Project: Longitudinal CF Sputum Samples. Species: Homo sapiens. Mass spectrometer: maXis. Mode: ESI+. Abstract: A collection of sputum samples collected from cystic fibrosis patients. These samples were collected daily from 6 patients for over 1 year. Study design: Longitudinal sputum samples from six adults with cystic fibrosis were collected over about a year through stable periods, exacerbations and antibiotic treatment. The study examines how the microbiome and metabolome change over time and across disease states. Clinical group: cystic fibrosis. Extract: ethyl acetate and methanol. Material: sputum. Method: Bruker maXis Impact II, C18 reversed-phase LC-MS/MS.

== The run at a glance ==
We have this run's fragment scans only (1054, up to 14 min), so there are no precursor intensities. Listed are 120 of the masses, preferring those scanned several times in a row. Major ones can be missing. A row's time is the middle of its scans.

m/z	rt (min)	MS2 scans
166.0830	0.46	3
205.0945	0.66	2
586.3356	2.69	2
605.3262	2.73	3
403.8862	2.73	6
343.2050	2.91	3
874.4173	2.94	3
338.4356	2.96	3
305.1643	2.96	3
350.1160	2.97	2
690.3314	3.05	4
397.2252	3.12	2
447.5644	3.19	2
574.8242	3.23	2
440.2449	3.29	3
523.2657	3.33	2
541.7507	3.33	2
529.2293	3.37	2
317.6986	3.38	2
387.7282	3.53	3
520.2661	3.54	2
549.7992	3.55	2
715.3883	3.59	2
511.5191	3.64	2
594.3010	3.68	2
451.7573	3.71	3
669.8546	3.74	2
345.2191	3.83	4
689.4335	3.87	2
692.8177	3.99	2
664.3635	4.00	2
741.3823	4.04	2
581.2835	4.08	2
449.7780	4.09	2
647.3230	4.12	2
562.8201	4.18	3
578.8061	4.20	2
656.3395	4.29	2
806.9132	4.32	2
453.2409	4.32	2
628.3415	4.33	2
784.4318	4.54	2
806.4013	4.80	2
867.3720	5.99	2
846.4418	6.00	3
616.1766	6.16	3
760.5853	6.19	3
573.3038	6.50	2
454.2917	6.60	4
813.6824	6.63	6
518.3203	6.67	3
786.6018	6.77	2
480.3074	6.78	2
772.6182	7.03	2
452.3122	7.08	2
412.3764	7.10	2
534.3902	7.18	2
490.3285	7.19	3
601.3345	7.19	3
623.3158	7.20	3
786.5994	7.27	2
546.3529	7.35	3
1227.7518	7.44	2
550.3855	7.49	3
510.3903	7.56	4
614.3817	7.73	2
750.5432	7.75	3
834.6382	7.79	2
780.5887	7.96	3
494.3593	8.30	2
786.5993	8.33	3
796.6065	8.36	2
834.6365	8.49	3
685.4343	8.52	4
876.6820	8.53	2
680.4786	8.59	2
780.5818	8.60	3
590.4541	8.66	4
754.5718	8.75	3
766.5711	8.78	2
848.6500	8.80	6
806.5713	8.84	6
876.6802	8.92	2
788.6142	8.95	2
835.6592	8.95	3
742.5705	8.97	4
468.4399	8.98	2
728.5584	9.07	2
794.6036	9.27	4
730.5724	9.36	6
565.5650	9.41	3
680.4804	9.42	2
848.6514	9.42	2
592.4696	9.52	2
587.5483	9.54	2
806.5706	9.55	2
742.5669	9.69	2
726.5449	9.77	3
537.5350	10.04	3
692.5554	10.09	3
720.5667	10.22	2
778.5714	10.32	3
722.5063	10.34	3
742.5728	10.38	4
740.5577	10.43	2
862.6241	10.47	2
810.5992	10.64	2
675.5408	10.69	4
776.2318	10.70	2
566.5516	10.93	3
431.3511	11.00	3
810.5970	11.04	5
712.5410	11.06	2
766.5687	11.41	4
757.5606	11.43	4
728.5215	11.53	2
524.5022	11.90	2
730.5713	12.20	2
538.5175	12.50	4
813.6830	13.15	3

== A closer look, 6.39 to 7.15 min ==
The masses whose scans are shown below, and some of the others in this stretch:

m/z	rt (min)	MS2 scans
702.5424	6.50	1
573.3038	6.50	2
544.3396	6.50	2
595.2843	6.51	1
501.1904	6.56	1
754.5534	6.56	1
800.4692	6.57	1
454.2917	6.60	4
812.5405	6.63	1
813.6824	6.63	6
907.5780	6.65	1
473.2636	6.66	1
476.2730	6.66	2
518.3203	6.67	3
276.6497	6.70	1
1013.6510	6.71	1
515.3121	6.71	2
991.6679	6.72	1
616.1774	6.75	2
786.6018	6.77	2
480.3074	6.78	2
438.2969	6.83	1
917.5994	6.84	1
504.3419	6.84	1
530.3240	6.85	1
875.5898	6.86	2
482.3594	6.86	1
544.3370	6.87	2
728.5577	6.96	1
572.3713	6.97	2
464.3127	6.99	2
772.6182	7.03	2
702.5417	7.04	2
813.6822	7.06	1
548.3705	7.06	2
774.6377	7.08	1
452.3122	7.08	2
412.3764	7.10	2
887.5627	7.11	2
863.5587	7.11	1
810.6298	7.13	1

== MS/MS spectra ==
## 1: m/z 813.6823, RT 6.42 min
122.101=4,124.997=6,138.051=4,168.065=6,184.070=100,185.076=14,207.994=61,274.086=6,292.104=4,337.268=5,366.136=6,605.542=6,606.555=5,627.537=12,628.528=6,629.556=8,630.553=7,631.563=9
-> Ion formula C47H94N2O6P+; adduct and structure open.

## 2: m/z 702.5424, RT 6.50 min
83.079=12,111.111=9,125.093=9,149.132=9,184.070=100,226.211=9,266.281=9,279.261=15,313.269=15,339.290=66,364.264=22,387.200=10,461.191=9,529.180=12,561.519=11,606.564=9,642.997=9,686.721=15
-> Ion formula probably C39H77NO7P+.

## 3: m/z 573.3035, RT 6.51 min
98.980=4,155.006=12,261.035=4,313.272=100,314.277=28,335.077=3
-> A weak lead: LPI 16:0, C25H49O12P, [M+H]+. This scan alone may not settle the call.
Peak formulas, by exact mass:
  m/z 313.272 C19H37O3+

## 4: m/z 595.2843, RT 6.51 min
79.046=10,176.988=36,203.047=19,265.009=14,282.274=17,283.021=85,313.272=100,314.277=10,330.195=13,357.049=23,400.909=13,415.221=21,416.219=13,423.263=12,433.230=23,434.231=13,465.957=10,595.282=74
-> Comes out with scan 3, and the two masses fit one molecule, C25H49O12P, as [M+H]+ there and [M+Na]+ here. A weak lead: LPI 16:0, C25H49O12P, [M+Na]+.
Peak formulas, by exact mass:
  m/z 313.272 C19H37O3+
  m/z 415.221 C19H37NaO6P+
  m/z 433.230 C19H39NaO7P+

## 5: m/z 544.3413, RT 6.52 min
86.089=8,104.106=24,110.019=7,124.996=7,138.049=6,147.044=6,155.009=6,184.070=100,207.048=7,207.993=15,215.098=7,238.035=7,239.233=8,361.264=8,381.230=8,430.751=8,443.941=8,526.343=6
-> C28H51NO7P+; most likely C28H50NO7P as [M+H]+. No structure assigned.

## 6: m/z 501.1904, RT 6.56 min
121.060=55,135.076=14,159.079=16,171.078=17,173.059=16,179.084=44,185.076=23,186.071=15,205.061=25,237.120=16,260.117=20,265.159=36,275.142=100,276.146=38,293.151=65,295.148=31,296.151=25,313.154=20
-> Tentatively Fluticasone propionate, CCC(=O)OC1(C(=O)SCF)C(C)CC2C3CC(F)C4=CC(=O)C=CC4(C)C3(F)C(O)CC21C (C25H31F3O5S, [M+H]+). Class: Steroids and steroid derivatives.
Candidates for C25H31F3O5S [M+H]+, with the chance of each:
  Fluticasone propionate, CCC(=O)OC1(C(=O)SCF)C(C)CC2C3CC(F)C4=CC(=O)C=CC4(C)C3(F)C(O)CC21C: 0.58
  CCC(=O)OC1(C(=S)OCF)C(C)CC2C3CC(F)C4=CC(=O)C=CC4(C)C3(F)C(O)CC21C: 0.09
  CC1CC2C3CC(F)C4=CC(=O)C=CC4(C)C3(F)C(O)CC2(C)C1(CCC(=O)O)C(=O)SCF: 0.04
  CC1CC2C3CC(F)C4=CC(=O)C=CC4(C)C3(F)C(O)CC2(C)C1(CC(=O)CO)C(=O)SCF: 0.03
  other: 0.26
Peak formulas, by exact mass:
  m/z 159.079 C11H11O+
  m/z 179.084 C14H11+

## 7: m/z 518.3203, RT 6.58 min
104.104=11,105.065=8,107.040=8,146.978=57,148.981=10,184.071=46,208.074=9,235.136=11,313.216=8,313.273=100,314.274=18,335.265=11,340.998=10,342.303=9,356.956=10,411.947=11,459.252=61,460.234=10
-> Probably LPC 16:0, C24H50NO7P, as [M+Na]+.

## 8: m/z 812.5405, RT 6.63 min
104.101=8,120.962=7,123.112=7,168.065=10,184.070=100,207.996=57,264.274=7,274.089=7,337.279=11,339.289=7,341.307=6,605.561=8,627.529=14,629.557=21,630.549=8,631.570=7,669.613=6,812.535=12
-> C44H79NO10P+; most likely C44H78NO10P as [M+H]+. No structure assigned. Class: Glycerophospholipids.
Peak formulas, by exact mass:
  m/z 168.065 C8H10NO3+
  m/z 339.289 C21H39O3+
  m/z 605.561 C43H73O+
  m/z 631.570 C41H75O4+
  m/z 812.535 precursor

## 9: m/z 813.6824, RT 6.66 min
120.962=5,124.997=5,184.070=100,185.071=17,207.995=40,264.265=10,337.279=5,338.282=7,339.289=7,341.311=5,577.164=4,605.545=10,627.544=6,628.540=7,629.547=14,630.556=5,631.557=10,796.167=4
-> Ion formula C47H94N2O6P+; adduct and structure open.

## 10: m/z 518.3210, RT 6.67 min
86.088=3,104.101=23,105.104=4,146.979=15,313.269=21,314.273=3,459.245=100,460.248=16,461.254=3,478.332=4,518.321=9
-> Probably LPC 16:0, C24H50NO7P, as [M+Na]+.
Peak formulas, by exact mass:
  m/z 459.245 C21H41NaO7P+
  m/z 478.332 C24H49NO6P+
  m/z 518.321 precursor

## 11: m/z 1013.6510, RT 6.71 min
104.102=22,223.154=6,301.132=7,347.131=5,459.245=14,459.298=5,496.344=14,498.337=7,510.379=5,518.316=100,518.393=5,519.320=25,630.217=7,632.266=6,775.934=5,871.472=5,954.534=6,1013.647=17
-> Comes out with scan 7, and together they fit one molecule, C24H50NO7P, as [M+Na]+ there and [2M+Na]+ here. So this ion is probably C48H100N2NaO14P2+.

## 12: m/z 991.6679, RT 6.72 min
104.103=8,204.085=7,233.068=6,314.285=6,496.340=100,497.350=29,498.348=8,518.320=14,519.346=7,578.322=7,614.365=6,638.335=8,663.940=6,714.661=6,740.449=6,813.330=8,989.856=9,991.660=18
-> Comes out with scan 7, and the two masses fit one molecule, C24H50NO7P, as [M+Na]+ there and [2M+H]+ here. So this ion is probably C48H101N2O14P2+.
Peak formulas, by exact mass:
  m/z 204.085 C8H14NO5+
  m/z 314.285 C22H36N+
  m/z 578.322 C24H54NO10P2+
  m/z 614.365 C28H57NO11P+
  m/z 740.449 C32H72NO13P2+
  m/z 991.660 precursor

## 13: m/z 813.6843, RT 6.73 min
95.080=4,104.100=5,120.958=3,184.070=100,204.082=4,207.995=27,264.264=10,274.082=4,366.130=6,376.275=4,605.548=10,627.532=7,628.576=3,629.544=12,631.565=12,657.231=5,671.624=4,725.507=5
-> Ion formula probably C47H94N2O6P+.

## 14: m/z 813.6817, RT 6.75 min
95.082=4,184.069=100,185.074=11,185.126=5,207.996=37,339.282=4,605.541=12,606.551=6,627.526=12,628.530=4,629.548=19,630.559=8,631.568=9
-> Ion formula C47H94N2O6P+; adduct and structure open.

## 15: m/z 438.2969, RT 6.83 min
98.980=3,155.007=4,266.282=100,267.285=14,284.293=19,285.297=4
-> LPE O-16:1, C21H44NO6P, [M+H]+ (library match). Class: ether lysophosphatidylethanolamine.
Peak formulas, by exact mass:
  m/z 266.282 C18H36N+
  m/z 284.293 C18H38NO+

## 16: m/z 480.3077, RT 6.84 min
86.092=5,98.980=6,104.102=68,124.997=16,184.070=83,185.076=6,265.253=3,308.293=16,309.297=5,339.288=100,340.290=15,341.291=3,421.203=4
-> Ion formula C23H47NO7P+; adduct and structure open. This scan alone may not settle the call.

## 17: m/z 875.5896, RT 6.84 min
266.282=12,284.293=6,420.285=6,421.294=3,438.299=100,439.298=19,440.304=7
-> Comes out with scan 15, and the two masses fit one molecule, C21H44NO6P, as [M+H]+ there and [2M+H]+ here. A weak lead: LPE O-16:1, C21H44NO6P, [2M+H]+. Another ion of the same compound would help confirm this.
Peak formulas, by exact mass:
  m/z 266.282 C18H36N+
  m/z 284.293 C18H38NO+

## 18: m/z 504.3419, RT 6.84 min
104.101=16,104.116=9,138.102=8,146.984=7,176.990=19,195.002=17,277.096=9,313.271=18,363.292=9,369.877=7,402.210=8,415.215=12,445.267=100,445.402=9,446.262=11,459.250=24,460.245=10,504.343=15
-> C24H52NNaO6P+; most likely C24H52NO6P as [M+Na]+. No structure assigned. Class: Glycerophospholipids. This scan alone may not settle the call.
Peak formulas, by exact mass:
  m/z 146.984 C4H4O4P+
  m/z 195.002 C3H9NaO6P+
  m/z 313.271 C19H37O3+
  m/z 445.267 C21H43NaO6P+
  m/z 446.262 C20H42NNaO6P+
  m/z 504.343 precursor

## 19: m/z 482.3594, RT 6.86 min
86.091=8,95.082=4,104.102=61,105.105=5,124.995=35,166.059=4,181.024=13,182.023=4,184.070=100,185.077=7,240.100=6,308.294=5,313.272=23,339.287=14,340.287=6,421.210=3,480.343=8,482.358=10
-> Elutes with scan 18, and together they fit one molecule, C24H52NO6P, as [M+Na]+ there and [M+H]+ here. So this ion is probably C24H53NO6P+.

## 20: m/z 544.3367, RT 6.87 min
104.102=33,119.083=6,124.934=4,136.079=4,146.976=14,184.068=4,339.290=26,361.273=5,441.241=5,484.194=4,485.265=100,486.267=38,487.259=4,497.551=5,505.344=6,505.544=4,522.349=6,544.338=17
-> C26H52NNaO7P+; most likely C26H52NO7P as [M+Na]+. No structure assigned. Class: Glycerophospholipids.
Peak formulas, by exact mass:
  m/z 339.290 C21H39O3+
  m/z 485.265 C23H43NaO7P+
  m/z 544.338 precursor

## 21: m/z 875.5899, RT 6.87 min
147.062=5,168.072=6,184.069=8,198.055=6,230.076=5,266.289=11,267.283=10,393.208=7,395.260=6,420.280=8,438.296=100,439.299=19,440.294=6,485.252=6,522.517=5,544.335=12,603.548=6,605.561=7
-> Comes out with scan 15, and the two masses fit one molecule, C21H44NO6P, as [M+H]+ there and [2M+H]+ here. The ion is then C42H89N2O12P2+.
Peak formulas, by exact mass:
  m/z 198.055 C12H8NO2+

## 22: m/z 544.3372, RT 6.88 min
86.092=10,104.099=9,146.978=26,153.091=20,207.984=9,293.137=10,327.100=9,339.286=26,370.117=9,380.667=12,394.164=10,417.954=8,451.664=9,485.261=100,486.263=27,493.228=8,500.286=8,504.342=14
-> C26H52NNaO7P+; most likely C26H52NO7P as [M+Na]+. No structure assigned. Class: Glycerophospholipids.
Peak formulas, by exact mass:
  m/z 153.091 C9H13O2+
  m/z 485.261 C23H43NaO7P+

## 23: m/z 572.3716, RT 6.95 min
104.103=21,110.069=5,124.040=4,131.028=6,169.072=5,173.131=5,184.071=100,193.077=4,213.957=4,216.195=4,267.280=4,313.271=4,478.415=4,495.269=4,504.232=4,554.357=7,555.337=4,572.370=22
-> Ion formula C30H55NO7P+; adduct and structure open. Class: Glycerophospholipids.
Peak formulas, by exact mass:
  m/z 173.131 C13H17+
  m/z 216.195 C12H26NO2+
  m/z 313.271 C19H37O3+
  m/z 554.357 C30H53NO6P+
  m/z 572.370 precursor

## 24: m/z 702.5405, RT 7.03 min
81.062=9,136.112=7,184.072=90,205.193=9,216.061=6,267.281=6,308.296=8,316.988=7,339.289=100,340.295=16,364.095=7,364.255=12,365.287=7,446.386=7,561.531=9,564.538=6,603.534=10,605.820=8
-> Ion formula probably C39H77NO7P+. Class: Glycerophospholipids.
Peak formulas, by exact mass:
  m/z 136.112 C9H14N+
  m/z 205.193 C15H25+
  m/z 216.061 C5H15NO6P+
  m/z 308.296 C20H38NO+
  m/z 339.289 C21H39O3+
  m/z 561.531 C34H74O3P+
  m/z 603.534 C39H71O4+

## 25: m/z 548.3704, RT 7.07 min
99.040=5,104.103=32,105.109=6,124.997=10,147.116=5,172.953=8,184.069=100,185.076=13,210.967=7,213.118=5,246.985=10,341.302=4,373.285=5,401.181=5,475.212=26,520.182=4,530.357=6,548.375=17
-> Ion formula C28H55NO7P+; adduct and structure open.

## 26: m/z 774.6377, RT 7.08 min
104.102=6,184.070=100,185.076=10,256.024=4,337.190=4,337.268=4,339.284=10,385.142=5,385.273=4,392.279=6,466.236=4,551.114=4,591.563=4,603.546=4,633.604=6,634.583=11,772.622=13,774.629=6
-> Ion formula probably C44H89NO7P+.

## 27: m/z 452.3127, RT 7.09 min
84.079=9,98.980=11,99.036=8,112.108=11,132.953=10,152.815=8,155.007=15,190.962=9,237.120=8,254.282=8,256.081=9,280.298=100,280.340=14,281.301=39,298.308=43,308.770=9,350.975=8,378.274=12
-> Ion formula probably C22H47NO6P+.
Peak formulas, by exact mass:
  m/z 84.079 C5H10N+
  m/z 254.282 C17H36N+
  m/z 280.298 C19H38N+
  m/z 298.308 C19H40NO+
  m/z 378.274 C19H41NO4P+

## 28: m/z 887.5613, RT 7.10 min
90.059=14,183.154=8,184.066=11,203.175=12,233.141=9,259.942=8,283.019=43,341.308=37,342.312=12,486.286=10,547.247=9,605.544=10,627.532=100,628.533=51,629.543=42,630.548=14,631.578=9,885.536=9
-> Probably PI 38:4, C47H83O13P, as [M+H]+.
Peak formulas, by exact mass:
  m/z 283.019 C8H12O9P+
  m/z 547.247 C22H44O13P+
  m/z 627.532 C41H71O4+

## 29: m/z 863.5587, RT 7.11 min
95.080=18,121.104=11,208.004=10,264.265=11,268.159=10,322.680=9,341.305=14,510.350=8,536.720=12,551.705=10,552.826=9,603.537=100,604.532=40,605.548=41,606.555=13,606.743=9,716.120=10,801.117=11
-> Ion formula probably C45H84O13P+.
Peak formulas, by exact mass:
  m/z 341.305 C21H41O3+
  m/z 603.537 C39H71O4+
  m/z 605.548 C39H73O4+

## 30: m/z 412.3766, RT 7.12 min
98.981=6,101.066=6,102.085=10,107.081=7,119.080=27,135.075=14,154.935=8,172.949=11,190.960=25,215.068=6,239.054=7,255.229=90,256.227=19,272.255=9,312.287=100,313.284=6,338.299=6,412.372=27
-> Ion formula C25H50NO3+; adduct and structure open. This scan alone may not settle the call.
Peak formulas, by exact mass:
  m/z 255.229 C16H31O2+
  m/z 256.227 C15H30NO2+
  m/z 272.255 C16H34NO2+
  m/z 312.287 C19H38NO2+

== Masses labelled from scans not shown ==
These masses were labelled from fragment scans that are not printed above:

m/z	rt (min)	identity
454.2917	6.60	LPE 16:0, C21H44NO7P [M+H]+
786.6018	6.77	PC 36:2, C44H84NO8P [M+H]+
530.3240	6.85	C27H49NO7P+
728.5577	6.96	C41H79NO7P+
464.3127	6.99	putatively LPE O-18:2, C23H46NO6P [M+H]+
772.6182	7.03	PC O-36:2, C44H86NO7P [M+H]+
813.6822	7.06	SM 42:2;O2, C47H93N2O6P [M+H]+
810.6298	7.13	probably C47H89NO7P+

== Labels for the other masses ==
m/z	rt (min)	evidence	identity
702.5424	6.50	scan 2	tentatively C39H77NO7P+
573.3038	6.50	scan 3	tentatively LPI 16:0, C25H49O12P [M+H]+
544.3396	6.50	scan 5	probably C28H50NO7P [M+H]+
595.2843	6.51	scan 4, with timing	probably [M+Na]+ of the molecule that gives 573.3038 (tentatively LPI 16:0)
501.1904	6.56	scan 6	tentatively Fluticasone propionate, C25H31F3O5S [M+H]+
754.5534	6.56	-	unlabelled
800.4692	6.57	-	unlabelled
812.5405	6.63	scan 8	probably C44H78NO10P [M+H]+
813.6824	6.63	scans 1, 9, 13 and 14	probably C47H94N2O6P+
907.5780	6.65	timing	probably [2M+H]+ of the molecule that gives 454.2917 (LPE 16:0)
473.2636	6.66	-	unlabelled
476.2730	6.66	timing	probably [M+Na]+ of the molecule that gives 454.2917 (LPE 16:0)
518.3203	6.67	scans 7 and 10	likely LPC 16:0, C24H50NO7P [M+Na]+
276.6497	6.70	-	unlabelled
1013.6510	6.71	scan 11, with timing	probably [2M+Na]+ of the molecule that gives 518.3203 (likely LPC 16:0)
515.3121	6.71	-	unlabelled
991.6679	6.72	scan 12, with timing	probably [2M+H]+ of the molecule that gives 518.3203 (likely LPC 16:0)
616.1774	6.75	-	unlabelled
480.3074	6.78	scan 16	probably C23H47NO7P+
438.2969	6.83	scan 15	putatively LPE O-16:1, C21H44NO6P [M+H]+
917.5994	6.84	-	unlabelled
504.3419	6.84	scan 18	probably C24H52NO6P [M+Na]+
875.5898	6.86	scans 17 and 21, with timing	probably [2M+H]+ of the molecule that gives 438.2969 (putatively LPE O-16:1)
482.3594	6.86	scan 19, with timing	probably [M+H]+ of the molecule that gives 504.3419 (C24H52NO6P)
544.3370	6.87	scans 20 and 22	probably C26H52NO7P [M+Na]+
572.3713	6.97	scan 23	C30H55NO7P+
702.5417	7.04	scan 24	tentatively C39H77NO7P+
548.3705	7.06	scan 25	probably C28H55NO7P+
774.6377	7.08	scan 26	tentatively C44H89NO7P+
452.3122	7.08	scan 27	tentatively C22H47NO6P+
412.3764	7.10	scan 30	probably C25H50NO3+
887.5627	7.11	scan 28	likely PI 38:4, C47H83O13P [M+H]+
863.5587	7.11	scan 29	tentatively C45H84O13P+

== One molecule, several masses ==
- At 6.50 min, 2 masses probably come from one molecule, tentatively LPI 16:0 (C25H49O12P): 573.3038 [M+H]+ and 595.2843 [M+Na]+.
- At 6.60 min, 3 masses probably come from one molecule, LPE 16:0 (C21H44NO7P): 454.2917 [M+H]+, 476.2730 [M+Na]+ and 907.5780 [2M+H]+.
- At 6.67 min, 3 masses probably come from one molecule, likely LPC 16:0 (C24H50NO7P): 518.3203 [M+Na]+, 991.6679 [2M+H]+ and 1013.6510 [2M+Na]+.
- At 6.83 min, 2 masses probably come from one molecule, putatively LPE O-16:1 (C21H44NO6P): 438.2969 [M+H]+ and 875.5898 [2M+H]+.
- At 6.84 min, 2 masses probably come from one molecule, C24H52NO6P: 504.3419 [M+Na]+ and 482.3594 [M+H]+.